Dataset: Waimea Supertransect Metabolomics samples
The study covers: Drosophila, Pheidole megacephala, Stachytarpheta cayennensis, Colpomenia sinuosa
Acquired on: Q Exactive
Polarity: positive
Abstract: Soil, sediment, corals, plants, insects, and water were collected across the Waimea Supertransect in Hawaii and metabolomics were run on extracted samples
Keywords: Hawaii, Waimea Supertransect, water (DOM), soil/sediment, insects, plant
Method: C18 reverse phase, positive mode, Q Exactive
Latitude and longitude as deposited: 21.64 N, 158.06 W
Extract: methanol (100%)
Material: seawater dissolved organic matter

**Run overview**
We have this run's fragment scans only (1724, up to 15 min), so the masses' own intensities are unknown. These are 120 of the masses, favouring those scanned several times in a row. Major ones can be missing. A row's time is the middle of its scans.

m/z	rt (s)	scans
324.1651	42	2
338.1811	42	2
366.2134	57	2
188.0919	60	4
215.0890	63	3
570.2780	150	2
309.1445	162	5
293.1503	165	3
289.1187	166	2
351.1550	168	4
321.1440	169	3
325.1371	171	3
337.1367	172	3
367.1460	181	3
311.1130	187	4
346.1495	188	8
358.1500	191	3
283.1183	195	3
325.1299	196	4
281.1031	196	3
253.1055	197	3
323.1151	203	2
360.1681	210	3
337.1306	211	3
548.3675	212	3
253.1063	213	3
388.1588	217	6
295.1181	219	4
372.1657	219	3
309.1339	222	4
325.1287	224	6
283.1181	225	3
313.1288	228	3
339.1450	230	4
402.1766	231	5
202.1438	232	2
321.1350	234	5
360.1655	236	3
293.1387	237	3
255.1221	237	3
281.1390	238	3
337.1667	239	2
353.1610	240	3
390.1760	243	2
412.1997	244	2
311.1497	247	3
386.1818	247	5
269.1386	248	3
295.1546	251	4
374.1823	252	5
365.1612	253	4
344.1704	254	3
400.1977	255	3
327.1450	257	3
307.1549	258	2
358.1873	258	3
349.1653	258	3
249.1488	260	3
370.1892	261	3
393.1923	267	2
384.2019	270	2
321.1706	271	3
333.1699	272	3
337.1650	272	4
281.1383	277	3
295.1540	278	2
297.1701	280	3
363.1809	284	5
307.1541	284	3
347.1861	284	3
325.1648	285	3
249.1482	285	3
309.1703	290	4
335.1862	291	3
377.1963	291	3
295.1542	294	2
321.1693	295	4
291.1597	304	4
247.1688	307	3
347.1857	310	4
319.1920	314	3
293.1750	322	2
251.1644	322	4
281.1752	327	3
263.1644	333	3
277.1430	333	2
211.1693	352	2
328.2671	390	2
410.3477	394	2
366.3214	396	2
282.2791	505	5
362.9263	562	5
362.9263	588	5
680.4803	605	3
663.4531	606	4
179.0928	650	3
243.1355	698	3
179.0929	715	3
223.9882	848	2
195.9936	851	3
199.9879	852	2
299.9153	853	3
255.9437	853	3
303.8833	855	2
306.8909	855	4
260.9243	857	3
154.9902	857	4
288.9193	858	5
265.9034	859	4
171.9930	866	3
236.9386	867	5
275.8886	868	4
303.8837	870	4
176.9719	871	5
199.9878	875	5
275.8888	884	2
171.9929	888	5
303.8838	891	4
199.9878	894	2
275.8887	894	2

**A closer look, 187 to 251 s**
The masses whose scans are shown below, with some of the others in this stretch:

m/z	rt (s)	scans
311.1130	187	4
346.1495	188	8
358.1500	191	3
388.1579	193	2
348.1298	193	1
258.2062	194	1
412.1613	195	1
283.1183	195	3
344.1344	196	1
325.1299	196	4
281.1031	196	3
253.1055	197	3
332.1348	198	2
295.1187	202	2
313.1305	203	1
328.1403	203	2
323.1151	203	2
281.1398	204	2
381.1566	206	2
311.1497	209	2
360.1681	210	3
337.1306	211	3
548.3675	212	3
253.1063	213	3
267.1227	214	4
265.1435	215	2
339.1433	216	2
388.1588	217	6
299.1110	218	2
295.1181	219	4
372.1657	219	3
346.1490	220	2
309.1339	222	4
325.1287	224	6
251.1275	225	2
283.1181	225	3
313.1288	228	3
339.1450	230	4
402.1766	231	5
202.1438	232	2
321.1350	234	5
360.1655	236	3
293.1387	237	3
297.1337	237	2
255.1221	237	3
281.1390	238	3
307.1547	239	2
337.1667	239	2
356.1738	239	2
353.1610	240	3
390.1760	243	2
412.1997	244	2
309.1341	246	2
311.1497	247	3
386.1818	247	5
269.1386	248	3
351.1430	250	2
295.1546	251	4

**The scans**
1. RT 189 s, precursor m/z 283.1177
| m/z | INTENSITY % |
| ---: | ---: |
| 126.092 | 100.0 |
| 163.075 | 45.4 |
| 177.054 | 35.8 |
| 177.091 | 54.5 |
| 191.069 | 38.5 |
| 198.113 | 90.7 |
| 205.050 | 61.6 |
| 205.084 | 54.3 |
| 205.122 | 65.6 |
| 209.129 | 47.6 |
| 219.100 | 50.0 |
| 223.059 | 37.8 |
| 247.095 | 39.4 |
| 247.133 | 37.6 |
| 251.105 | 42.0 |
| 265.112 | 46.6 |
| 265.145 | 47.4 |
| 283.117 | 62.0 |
Ion formula probably C14H19O6+. A better scan would help confirm this.
Peak assignments: 163.075: C10H11O2+; 177.054: C10H9O3+; 177.091: C11H13O2+; 205.050: C11H9O4+; 205.122: C13H17O2+; 283.117: C14H19O6+ (precursor)
Ranked candidates for C14H18O6 [M+H]+: CC1CCC2C(=O)C(=O)OC3OC4(C)CCC1C32OO4 0.34; CC1C(=O)OC2OC3(C)CCC4CC(=O)CC1C42OO3 0.08; other 0.58

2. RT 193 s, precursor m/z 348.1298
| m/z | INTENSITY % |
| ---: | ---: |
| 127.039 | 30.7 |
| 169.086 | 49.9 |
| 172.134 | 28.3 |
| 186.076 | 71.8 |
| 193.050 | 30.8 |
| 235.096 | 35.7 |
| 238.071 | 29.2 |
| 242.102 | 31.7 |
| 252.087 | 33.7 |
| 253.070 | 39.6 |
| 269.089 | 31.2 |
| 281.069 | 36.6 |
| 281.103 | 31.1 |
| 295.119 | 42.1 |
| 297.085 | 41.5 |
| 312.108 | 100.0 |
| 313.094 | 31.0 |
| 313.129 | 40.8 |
Mass differences fit H2O + NH3 to 313.094, 2 H2O to 312.108, C6H10O5 to 186.076. Candidate ion formulas, none certain: C14H22NO9+, score 0.62. If C14H22NO9+: peaks explained: 313.094 C14H17O8+, 312.108 C14H18NO7+, 269.089 C9H17O9+, 253.070 C12H13O6+, 252.087 C12H14NO5+, 242.102 C11H16NO5+, 238.071 C11H12NO5+, 235.096 C13H15O4+, 186.076 C8H12NO4+, 172.134 C9H18NO2+, 169.086 C9H13O3+, 127.039 C6H7O3+.

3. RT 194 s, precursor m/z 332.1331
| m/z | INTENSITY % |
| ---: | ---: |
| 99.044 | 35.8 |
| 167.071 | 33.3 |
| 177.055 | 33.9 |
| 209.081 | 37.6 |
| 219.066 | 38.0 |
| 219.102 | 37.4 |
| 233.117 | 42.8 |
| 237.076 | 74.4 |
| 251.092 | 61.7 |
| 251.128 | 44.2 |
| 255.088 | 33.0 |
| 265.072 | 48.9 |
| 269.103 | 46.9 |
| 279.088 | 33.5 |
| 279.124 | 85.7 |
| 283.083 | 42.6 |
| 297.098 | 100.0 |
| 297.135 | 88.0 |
C14H22NO8+; most likely C14H18O8 as [M+NH4]+. No structure assigned.
Peak assignments: 99.044: C5H7O2+; 167.071: C9H11O3+; 177.055: C10H9O3+; 209.081: C11H13O4+; 219.066: C12H11O4+; 219.102: C13H15O3+; 237.076: C12H13O5+; 251.092: C13H15O5+; 255.088: C12H15O6+; 265.072: C13H13O6+; 269.103: C13H17O6+; 279.088: C14H15O6+; 283.083: C13H15O7+; 297.098: C14H17O7+

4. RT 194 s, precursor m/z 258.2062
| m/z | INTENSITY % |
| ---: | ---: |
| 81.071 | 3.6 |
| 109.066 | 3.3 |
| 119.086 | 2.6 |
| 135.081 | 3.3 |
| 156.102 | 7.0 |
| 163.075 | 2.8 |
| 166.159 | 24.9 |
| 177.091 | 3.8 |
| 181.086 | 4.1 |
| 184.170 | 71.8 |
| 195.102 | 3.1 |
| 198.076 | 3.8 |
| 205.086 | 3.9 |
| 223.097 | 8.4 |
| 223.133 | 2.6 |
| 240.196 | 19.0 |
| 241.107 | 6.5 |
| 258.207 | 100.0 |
C14H28NO3+; most likely C14H27NO3 as [M+H]+. No structure assigned.
Peak assignments: 81.071: C6H9+; 109.066: C7H9O+; 135.081: C9H11O+; 156.102: C8H14NO2+; 166.159: C11H20N+; 184.170: C11H22NO+; 240.196: C14H26NO2+; 258.207: C14H28NO3+ (precursor)

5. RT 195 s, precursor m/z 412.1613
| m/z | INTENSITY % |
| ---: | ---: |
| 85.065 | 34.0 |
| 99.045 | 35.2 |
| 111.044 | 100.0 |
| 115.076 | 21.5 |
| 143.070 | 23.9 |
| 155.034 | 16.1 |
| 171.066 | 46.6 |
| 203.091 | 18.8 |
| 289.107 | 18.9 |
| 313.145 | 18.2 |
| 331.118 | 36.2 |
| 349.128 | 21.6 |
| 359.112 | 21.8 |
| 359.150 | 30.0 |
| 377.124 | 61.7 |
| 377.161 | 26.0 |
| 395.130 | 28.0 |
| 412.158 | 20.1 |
Ion formula probably C19H26NO9+.
Peak assignments: 85.065: C5H9O+; 99.045: C5H7O2+; 111.044: C6H7O2+; 115.076: C6H11O2+; 143.070: C7H11O3+; 155.034: C7H7O4+; 171.066: C8H11O4+; 203.091: C9H15O5+; 289.107: C16H17O5+; 331.118: C18H19O6+; 349.128: C18H21O7+; 359.112: C19H19O7+; 377.124: C19H21O8+; 412.158: C19H26NO9+ (precursor)

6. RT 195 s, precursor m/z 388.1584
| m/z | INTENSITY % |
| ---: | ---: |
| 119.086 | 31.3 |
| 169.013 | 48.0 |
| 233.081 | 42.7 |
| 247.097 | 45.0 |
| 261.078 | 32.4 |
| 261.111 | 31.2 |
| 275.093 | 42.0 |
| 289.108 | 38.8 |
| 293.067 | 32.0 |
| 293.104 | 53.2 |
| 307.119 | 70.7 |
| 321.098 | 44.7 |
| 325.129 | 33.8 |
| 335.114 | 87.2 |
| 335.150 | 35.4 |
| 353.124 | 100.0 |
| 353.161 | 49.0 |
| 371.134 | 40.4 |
C17H26NO9+; most likely C17H22O9 as [M+NH4]+. No structure assigned.
Peak assignments: 119.086: C9H11+; 169.013: C7H5O5+; 247.097: C14H15O4+; 261.078: C14H13O5+; 275.093: C15H15O5+; 289.108: C16H17O5+; 293.067: C14H13O7+; 293.104: C15H17O6+; 307.119: C16H19O6+; 321.098: C16H17O7+; 325.129: C16H21O7+; 335.114: C17H19O7+; 353.124: C17H21O8+; 371.134: C17H23O9+

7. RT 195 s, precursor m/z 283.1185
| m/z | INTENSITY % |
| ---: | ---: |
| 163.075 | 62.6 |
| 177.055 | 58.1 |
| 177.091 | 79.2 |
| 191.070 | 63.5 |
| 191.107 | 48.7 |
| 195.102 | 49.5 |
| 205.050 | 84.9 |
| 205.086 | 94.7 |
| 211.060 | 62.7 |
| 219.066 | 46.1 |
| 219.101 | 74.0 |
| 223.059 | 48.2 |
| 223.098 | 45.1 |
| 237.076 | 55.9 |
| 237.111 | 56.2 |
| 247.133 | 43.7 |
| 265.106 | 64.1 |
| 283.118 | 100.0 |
Composition C14H19O6+; not identified further.
Peak assignments: 163.075: C10H11O2+; 177.055: C10H9O3+; 177.091: C11H13O2+; 191.107: C12H15O2+; 195.102: C11H15O3+; 205.050: C11H9O4+; 205.086: C12H13O3+; 211.060: C10H11O5+; 219.066: C12H11O4+; 219.101: C13H15O3+; 223.098: C12H15O4+; 237.076: C12H13O5+; 283.118: C14H19O6+ (precursor)

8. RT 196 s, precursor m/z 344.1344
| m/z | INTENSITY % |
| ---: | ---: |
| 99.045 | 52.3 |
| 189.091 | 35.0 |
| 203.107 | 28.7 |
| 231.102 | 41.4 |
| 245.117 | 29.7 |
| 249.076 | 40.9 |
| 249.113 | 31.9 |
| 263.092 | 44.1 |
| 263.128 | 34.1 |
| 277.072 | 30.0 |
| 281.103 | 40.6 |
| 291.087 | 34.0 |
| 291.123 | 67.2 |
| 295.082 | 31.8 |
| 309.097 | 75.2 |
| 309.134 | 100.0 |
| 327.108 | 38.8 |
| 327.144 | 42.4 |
Reads as metal adduct ion.

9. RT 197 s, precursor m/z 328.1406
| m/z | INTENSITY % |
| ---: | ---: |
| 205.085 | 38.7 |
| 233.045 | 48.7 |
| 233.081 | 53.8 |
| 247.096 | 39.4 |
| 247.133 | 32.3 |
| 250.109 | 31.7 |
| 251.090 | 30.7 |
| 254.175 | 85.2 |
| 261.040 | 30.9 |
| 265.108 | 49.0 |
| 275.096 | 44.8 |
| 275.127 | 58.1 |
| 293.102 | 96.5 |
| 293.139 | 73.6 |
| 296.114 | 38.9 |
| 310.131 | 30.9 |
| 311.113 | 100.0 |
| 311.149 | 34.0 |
Composition C15H22NO7+; not identified further.
Peak assignments: 205.085: C12H13O3+; 233.045: C12H9O5+; 233.081: C13H13O4+; 247.096: C14H15O4+; 250.109: C13H16NO4+; 265.108: C14H17O5+; 293.102: C15H17O6+; 296.114: C14H18NO6+; 310.131: C15H20NO6+; 311.113: C15H19O7+

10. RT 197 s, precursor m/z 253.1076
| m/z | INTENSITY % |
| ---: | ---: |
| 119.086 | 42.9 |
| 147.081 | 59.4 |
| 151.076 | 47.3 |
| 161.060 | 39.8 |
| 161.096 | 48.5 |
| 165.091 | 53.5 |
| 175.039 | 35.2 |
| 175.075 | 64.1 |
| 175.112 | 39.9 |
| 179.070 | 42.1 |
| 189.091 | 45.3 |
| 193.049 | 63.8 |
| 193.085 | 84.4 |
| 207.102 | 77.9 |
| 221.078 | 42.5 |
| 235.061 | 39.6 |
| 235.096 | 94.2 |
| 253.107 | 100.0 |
Composition C13H17O5+; not identified further.
Peak assignments: 119.086: C9H11+; 147.081: C10H11O+; 151.076: C9H11O2+; 161.060: C10H9O2+; 161.096: C11H13O+; 165.091: C10H13O2+; 175.039: C10H7O3+; 175.075: C11H11O2+; 175.112: C12H15O+; 179.070: C10H11O3+; 189.091: C12H13O2+; 193.049: C10H9O4+; 207.102: C12H15O3+; 235.096: C13H15O4+; 253.107: C13H17O5+ (precursor)

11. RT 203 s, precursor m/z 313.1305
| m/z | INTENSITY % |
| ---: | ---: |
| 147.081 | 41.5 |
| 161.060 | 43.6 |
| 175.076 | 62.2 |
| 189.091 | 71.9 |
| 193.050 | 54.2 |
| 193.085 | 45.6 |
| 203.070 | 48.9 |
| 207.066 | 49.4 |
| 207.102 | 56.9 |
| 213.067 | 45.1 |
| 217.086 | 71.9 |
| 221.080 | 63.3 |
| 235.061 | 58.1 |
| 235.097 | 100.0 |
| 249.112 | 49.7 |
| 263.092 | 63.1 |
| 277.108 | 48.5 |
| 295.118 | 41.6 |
C15H21O7+; most likely C15H20O7 as [M+H]+. No structure assigned.
Peak assignments: 147.081: C10H11O+; 161.060: C10H9O2+; 175.076: C11H11O2+; 189.091: C12H13O2+; 193.050: C10H9O4+; 207.066: C11H11O4+; 207.102: C12H15O3+; 217.086: C13H13O3+; 235.061: C12H11O5+; 235.097: C13H15O4+; 249.112: C14H17O4+; 263.092: C14H15O5+; 277.108: C15H17O5+; 295.118: C15H19O6+

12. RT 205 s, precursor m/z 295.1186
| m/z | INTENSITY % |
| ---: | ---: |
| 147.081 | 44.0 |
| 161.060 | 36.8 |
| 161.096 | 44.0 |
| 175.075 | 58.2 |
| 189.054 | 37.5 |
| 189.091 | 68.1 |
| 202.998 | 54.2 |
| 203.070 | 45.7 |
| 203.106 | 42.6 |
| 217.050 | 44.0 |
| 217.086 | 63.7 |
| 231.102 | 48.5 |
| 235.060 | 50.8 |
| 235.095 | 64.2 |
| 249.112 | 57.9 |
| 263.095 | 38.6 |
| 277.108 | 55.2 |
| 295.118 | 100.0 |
Elutes with scan 11, and the two masses fit one molecule, C15H20O7, as [M+H]+ there and [M+H-H2O]+ here. So this ion is probably C15H19O6+.
Peak assignments: 147.081: C10H11O+; 161.060: C10H9O2+; 161.096: C11H13O+; 175.075: C11H11O2+; 189.054: C11H9O3+; 189.091: C12H13O2+; 203.106: C13H15O2+; 217.050: C12H9O4+; 217.086: C13H13O3+; 231.102: C14H15O3+; 235.060: C12H11O5+; 249.112: C14H17O4+; 277.108: C15H17O5+; 295.118: C15H19O6+ (precursor)

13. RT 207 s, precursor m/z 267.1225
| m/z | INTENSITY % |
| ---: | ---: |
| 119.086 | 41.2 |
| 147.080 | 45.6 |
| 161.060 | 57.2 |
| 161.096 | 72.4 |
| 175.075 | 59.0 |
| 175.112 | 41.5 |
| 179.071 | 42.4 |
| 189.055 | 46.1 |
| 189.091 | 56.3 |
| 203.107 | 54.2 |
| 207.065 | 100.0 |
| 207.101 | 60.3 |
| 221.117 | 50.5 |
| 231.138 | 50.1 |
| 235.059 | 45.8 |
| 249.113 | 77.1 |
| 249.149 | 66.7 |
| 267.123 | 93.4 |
Composition C14H19O5+; not identified further.
Peak assignments: 119.086: C9H11+; 147.080: C10H11O+; 161.060: C10H9O2+; 161.096: C11H13O+; 175.075: C11H11O2+; 175.112: C12H15O+; 179.071: C10H11O3+; 189.055: C11H9O3+; 189.091: C12H13O2+; 203.107: C13H15O2+; 207.065: C11H11O4+; 249.113: C14H17O4+; 267.123: C14H19O5+ (precursor)

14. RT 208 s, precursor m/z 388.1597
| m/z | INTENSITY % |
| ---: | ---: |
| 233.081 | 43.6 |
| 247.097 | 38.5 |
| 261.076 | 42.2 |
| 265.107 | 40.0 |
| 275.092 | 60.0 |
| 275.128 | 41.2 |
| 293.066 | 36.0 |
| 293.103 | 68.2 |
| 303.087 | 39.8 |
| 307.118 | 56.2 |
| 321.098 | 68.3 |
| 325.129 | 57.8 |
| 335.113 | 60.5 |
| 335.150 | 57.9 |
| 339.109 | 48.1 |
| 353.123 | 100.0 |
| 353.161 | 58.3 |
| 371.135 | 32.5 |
C17H26NO9+; most likely C17H22O9 as [M+NH4]+. No structure assigned.
Peak assignments: 247.097: C14H15O4+; 261.076: C14H13O5+; 265.107: C14H17O5+; 275.092: C15H15O5+; 275.128: C16H19O4+; 293.066: C14H13O7+; 293.103: C15H17O6+; 303.087: C16H15O6+; 307.118: C16H19O6+; 321.098: C16H17O7+; 325.129: C16H21O7+; 335.113: C17H19O7+; 339.109: C16H19O8+; 353.123: C17H21O8+; 371.135: C17H23O9+

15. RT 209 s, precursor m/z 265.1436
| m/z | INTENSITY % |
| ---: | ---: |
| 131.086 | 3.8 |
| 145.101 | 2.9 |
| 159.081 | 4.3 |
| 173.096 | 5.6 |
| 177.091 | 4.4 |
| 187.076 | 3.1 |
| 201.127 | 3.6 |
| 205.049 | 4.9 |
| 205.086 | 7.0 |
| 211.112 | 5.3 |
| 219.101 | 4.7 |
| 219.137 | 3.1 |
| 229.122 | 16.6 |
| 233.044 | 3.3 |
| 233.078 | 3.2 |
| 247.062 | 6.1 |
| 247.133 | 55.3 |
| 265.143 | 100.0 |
Composition C15H21O4+; not identified further.
Peak assignments: 131.086: C10H11+; 145.101: C11H13+; 159.081: C11H11O+; 173.096: C12H13O+; 177.091: C11H13O2+; 187.076: C12H11O2+; 201.127: C14H17O+; 205.086: C12H13O3+; 211.112: C15H15O+; 219.101: C13H15O3+; 229.122: C15H17O2+; 247.133: C15H19O3+; 265.143: C15H21O4+ (precursor)

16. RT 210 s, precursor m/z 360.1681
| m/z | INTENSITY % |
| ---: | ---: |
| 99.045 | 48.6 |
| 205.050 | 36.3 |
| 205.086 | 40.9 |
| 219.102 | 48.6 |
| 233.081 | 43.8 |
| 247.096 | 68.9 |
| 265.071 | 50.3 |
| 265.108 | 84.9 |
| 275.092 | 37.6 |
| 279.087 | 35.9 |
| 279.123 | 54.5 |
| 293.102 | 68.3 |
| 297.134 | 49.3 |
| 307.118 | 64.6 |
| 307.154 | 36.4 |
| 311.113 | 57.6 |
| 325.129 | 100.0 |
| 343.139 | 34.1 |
C16H26NO8+; most likely C16H22O8 as [M+NH4]+. No structure assigned.
Peak assignments: 99.045: C5H7O2+; 219.102: C13H15O3+; 233.081: C13H13O4+; 247.096: C14H15O4+; 265.071: C13H13O6+; 265.108: C14H17O5+; 275.092: C15H15O5+; 279.087: C14H15O6+; 279.123: C15H19O5+; 293.102: C15H17O6+; 297.134: C15H21O6+; 307.118: C16H19O6+; 311.113: C15H19O7+; 325.129: C16H21O7+; 343.139: C16H23O8+

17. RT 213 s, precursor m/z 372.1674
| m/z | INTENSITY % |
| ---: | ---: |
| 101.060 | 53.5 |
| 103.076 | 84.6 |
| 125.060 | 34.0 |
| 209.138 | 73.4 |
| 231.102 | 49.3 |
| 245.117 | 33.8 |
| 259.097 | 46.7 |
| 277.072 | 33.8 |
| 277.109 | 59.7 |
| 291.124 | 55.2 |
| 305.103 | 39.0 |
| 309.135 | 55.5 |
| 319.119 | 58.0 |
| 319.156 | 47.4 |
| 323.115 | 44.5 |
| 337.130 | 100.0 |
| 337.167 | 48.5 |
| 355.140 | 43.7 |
C17H26NO8+; most likely C17H22O8 as [M+NH4]+. No structure assigned. A better scan would help confirm this.
Peak assignments: 101.060: C5H9O2+; 103.076: C5H11O2+; 125.060: C7H9O2+; 209.138: C9H21O5+; 231.102: C14H15O3+; 245.117: C15H17O3+; 259.097: C15H15O4+; 277.072: C14H13O6+; 277.109: C15H17O5+; 291.124: C16H19O5+; 305.103: C16H17O6+; 309.135: C16H21O6+; 319.119: C17H19O6+; 323.115: C16H19O7+; 337.130: C17H21O7+; 355.140: C17H23O8+

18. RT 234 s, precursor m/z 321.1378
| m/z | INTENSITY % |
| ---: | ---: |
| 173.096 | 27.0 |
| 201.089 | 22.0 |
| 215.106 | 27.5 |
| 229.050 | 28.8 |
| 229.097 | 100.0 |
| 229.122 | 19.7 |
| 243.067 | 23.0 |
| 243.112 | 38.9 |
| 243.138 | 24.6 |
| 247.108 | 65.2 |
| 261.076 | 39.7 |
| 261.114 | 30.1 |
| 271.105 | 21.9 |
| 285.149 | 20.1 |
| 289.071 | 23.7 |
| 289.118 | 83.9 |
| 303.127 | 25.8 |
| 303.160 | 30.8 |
No confident match or formula.

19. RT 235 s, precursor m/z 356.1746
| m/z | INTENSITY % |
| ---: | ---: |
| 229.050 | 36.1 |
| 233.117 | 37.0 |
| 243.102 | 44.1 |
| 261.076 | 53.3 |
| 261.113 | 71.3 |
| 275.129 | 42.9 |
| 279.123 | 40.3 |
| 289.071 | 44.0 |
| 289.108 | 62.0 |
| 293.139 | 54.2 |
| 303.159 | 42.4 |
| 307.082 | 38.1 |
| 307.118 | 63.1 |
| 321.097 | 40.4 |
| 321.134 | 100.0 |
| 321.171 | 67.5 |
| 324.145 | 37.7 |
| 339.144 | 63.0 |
Likely calcium adduct ion: CaC13H32O8+.

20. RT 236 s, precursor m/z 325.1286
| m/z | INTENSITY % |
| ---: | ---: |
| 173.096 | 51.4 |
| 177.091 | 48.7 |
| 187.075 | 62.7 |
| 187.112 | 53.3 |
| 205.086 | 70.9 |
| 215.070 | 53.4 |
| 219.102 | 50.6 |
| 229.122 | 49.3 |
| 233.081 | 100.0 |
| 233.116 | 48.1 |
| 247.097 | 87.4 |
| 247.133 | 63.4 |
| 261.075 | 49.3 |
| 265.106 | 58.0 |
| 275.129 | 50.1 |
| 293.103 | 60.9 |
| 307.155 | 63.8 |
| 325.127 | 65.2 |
Ion formula probably C16H21O7+. A better scan would help confirm this.
Peak assignments: 173.096: C12H13O+; 177.091: C11H13O2+; 187.075: C12H11O2+; 187.112: C13H15O+; 205.086: C12H13O3+; 215.070: C13H11O3+; 219.102: C13H15O3+; 229.122: C15H17O2+; 233.081: C13H13O4+; 247.097: C14H15O4+; 247.133: C15H19O3+; 261.075: C14H13O5+; 293.103: C15H17O6+; 325.127: C16H21O7+ (precursor)

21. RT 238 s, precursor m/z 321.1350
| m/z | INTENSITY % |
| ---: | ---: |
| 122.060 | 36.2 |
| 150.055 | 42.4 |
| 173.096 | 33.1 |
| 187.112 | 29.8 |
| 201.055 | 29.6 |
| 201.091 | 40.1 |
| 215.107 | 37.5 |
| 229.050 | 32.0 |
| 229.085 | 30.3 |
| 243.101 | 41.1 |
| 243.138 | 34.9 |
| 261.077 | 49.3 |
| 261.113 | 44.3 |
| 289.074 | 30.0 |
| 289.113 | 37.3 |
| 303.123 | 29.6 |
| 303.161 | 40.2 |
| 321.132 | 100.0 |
Ion formula probably C17H21O6+. A better scan would help confirm this.
Peak assignments: 173.096: C12H13O+; 187.112: C13H15O+; 201.055: C12H9O3+; 201.091: C13H13O2+; 215.107: C14H15O2+; 243.101: C15H15O3+; 243.138: C16H19O2+; 261.077: C14H13O5+; 261.113: C15H17O4+; 303.123: C17H19O5+; 321.132: C17H21O6+ (precursor)

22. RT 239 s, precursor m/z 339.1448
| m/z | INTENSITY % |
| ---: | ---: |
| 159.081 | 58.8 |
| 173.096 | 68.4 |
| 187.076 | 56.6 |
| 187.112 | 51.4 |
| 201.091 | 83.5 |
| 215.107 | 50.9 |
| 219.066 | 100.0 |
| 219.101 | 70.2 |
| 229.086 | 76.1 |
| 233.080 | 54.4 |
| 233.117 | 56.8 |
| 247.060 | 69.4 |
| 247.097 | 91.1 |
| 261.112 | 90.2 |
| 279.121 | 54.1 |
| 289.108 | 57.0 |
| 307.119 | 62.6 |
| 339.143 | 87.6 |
C17H23O7+; most likely C17H22O7 as [M+H]+. No structure assigned.
Peak assignments: 159.081: C11H11O+; 173.096: C12H13O+; 187.076: C12H11O2+; 187.112: C13H15O+; 201.091: C13H13O2+; 215.107: C14H15O2+; 219.066: C12H11O4+; 229.086: C14H13O3+; 233.080: C13H13O4+; 233.117: C14H17O3+; 247.097: C14H15O4+; 261.112: C15H17O4+; 289.108: C16H17O5+; 307.119: C16H19O6+; 339.143: C17H23O7+ (precursor)

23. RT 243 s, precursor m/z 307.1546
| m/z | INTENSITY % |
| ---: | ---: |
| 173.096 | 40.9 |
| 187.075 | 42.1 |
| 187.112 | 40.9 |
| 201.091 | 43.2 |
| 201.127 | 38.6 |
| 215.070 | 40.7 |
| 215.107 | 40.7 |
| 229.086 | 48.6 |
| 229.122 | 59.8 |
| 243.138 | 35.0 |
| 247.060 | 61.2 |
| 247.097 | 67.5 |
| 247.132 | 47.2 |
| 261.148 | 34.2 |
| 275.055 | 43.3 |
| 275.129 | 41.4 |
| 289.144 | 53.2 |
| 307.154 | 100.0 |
Composition C17H23O5+; not identified further.
Peak assignments: 173.096: C12H13O+; 187.075: C12H11O2+; 187.112: C13H15O+; 201.091: C13H13O2+; 201.127: C14H17O+; 215.107: C14H15O2+; 229.086: C14H13O3+; 229.122: C15H17O2+; 243.138: C16H19O2+; 247.097: C14H15O4+; 275.129: C16H19O4+; 289.144: C17H21O4+; 307.154: C17H23O5+ (precursor)

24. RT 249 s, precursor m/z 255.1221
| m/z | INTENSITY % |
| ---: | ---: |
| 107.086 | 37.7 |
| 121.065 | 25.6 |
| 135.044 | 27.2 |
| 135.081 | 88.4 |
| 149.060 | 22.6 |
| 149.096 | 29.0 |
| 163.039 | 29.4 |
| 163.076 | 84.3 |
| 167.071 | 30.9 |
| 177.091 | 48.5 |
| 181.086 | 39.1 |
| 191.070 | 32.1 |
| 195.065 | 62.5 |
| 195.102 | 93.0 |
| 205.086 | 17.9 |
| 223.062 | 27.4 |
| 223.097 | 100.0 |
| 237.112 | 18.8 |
Composition C13H19O5+; not identified further.
Peak assignments: 107.086: C8H11+; 121.065: C8H9O+; 135.044: C8H7O2+; 135.081: C9H11O+; 149.060: C9H9O2+; 149.096: C10H13O+; 163.076: C10H11O2+; 167.071: C9H11O3+; 177.091: C11H13O2+; 181.086: C10H13O3+; 191.070: C11H11O3+; 195.065: C10H11O4+; 195.102: C11H15O3+; 205.086: C12H13O3+; 223.097: C12H15O4+; 237.112: C13H17O4+

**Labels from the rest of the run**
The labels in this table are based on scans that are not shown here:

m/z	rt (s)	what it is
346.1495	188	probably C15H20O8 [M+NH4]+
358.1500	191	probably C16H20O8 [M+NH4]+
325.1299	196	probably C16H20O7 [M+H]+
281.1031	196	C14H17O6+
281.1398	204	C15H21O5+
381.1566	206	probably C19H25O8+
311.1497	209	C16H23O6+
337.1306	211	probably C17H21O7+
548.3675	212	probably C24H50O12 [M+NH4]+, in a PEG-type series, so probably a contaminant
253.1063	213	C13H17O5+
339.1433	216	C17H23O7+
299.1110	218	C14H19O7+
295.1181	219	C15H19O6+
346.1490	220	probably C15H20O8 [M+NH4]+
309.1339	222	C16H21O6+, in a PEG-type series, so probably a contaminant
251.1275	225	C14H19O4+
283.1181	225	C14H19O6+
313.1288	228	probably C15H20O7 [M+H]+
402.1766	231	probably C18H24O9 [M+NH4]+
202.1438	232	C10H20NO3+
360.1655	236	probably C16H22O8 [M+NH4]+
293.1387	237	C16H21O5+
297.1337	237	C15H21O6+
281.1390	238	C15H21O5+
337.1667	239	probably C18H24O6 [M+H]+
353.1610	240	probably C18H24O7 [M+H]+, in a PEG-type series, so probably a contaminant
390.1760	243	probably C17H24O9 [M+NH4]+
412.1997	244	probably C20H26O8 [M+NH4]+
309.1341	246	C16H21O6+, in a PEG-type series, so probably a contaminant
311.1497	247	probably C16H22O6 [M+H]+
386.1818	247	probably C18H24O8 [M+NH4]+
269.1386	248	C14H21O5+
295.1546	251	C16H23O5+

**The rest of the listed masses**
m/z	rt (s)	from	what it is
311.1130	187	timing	probably [M+H-H2O]+ of the molecule that gives 346.1495 (C15H20O8)
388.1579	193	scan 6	probably C17H22O9 [M+NH4]+
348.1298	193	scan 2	not assigned
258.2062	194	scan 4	probably C14H27NO3 [M+H]+
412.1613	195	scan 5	tentatively C19H26NO9+
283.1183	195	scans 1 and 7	tentatively C14H19O6+
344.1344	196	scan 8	probably a metal adduct ion
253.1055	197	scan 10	C13H17O5+
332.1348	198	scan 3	probably C14H18O8 [M+NH4]+
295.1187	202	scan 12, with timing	probably [M+H-H2O]+ of the molecule that gives 313.1305 (C15H20O7)
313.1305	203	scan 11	probably C15H20O7 [M+H]+
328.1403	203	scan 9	C15H22NO7+
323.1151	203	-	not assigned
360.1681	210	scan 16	probably C16H22O8 [M+NH4]+
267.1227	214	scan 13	C14H19O5+
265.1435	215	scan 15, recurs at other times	C15H21O4+ (perhaps background, or a peak's tail)
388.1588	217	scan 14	probably C17H22O9 [M+NH4]+
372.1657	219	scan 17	probably C17H22O8 [M+NH4]+
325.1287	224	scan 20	tentatively C16H21O7+
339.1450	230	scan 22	probably C17H22O7 [M+H]+
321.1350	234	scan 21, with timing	probably [M+H-H2O]+ of the molecule that gives 339.1450 (C17H22O7)
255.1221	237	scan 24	C13H19O5+
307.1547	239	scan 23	C17H23O5+
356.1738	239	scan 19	probably a calcium adduct ion
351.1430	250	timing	probably [M+H-H2O]+ of the molecule that gives 386.1818 (C18H24O8)

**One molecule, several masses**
- At 188 s, 2 masses probably come from one molecule, C15H20O8: 346.1495 [M+NH4]+ and 311.1130 [M+H-H2O]+.
- At 203 s, 2 masses probably come from one molecule, C15H20O7: 313.1305 [M+H]+ and 295.1187 [M+H-H2O]+.
- At 230 s, 2 masses probably come from one molecule, C17H22O7: 339.1450 [M+H]+ and 321.1350 [M+H-H2O]+.
- At 247 s, 2 masses probably come from one molecule, C18H24O8: 386.1818 [M+NH4]+ and 351.1430 [M+H-H2O]+.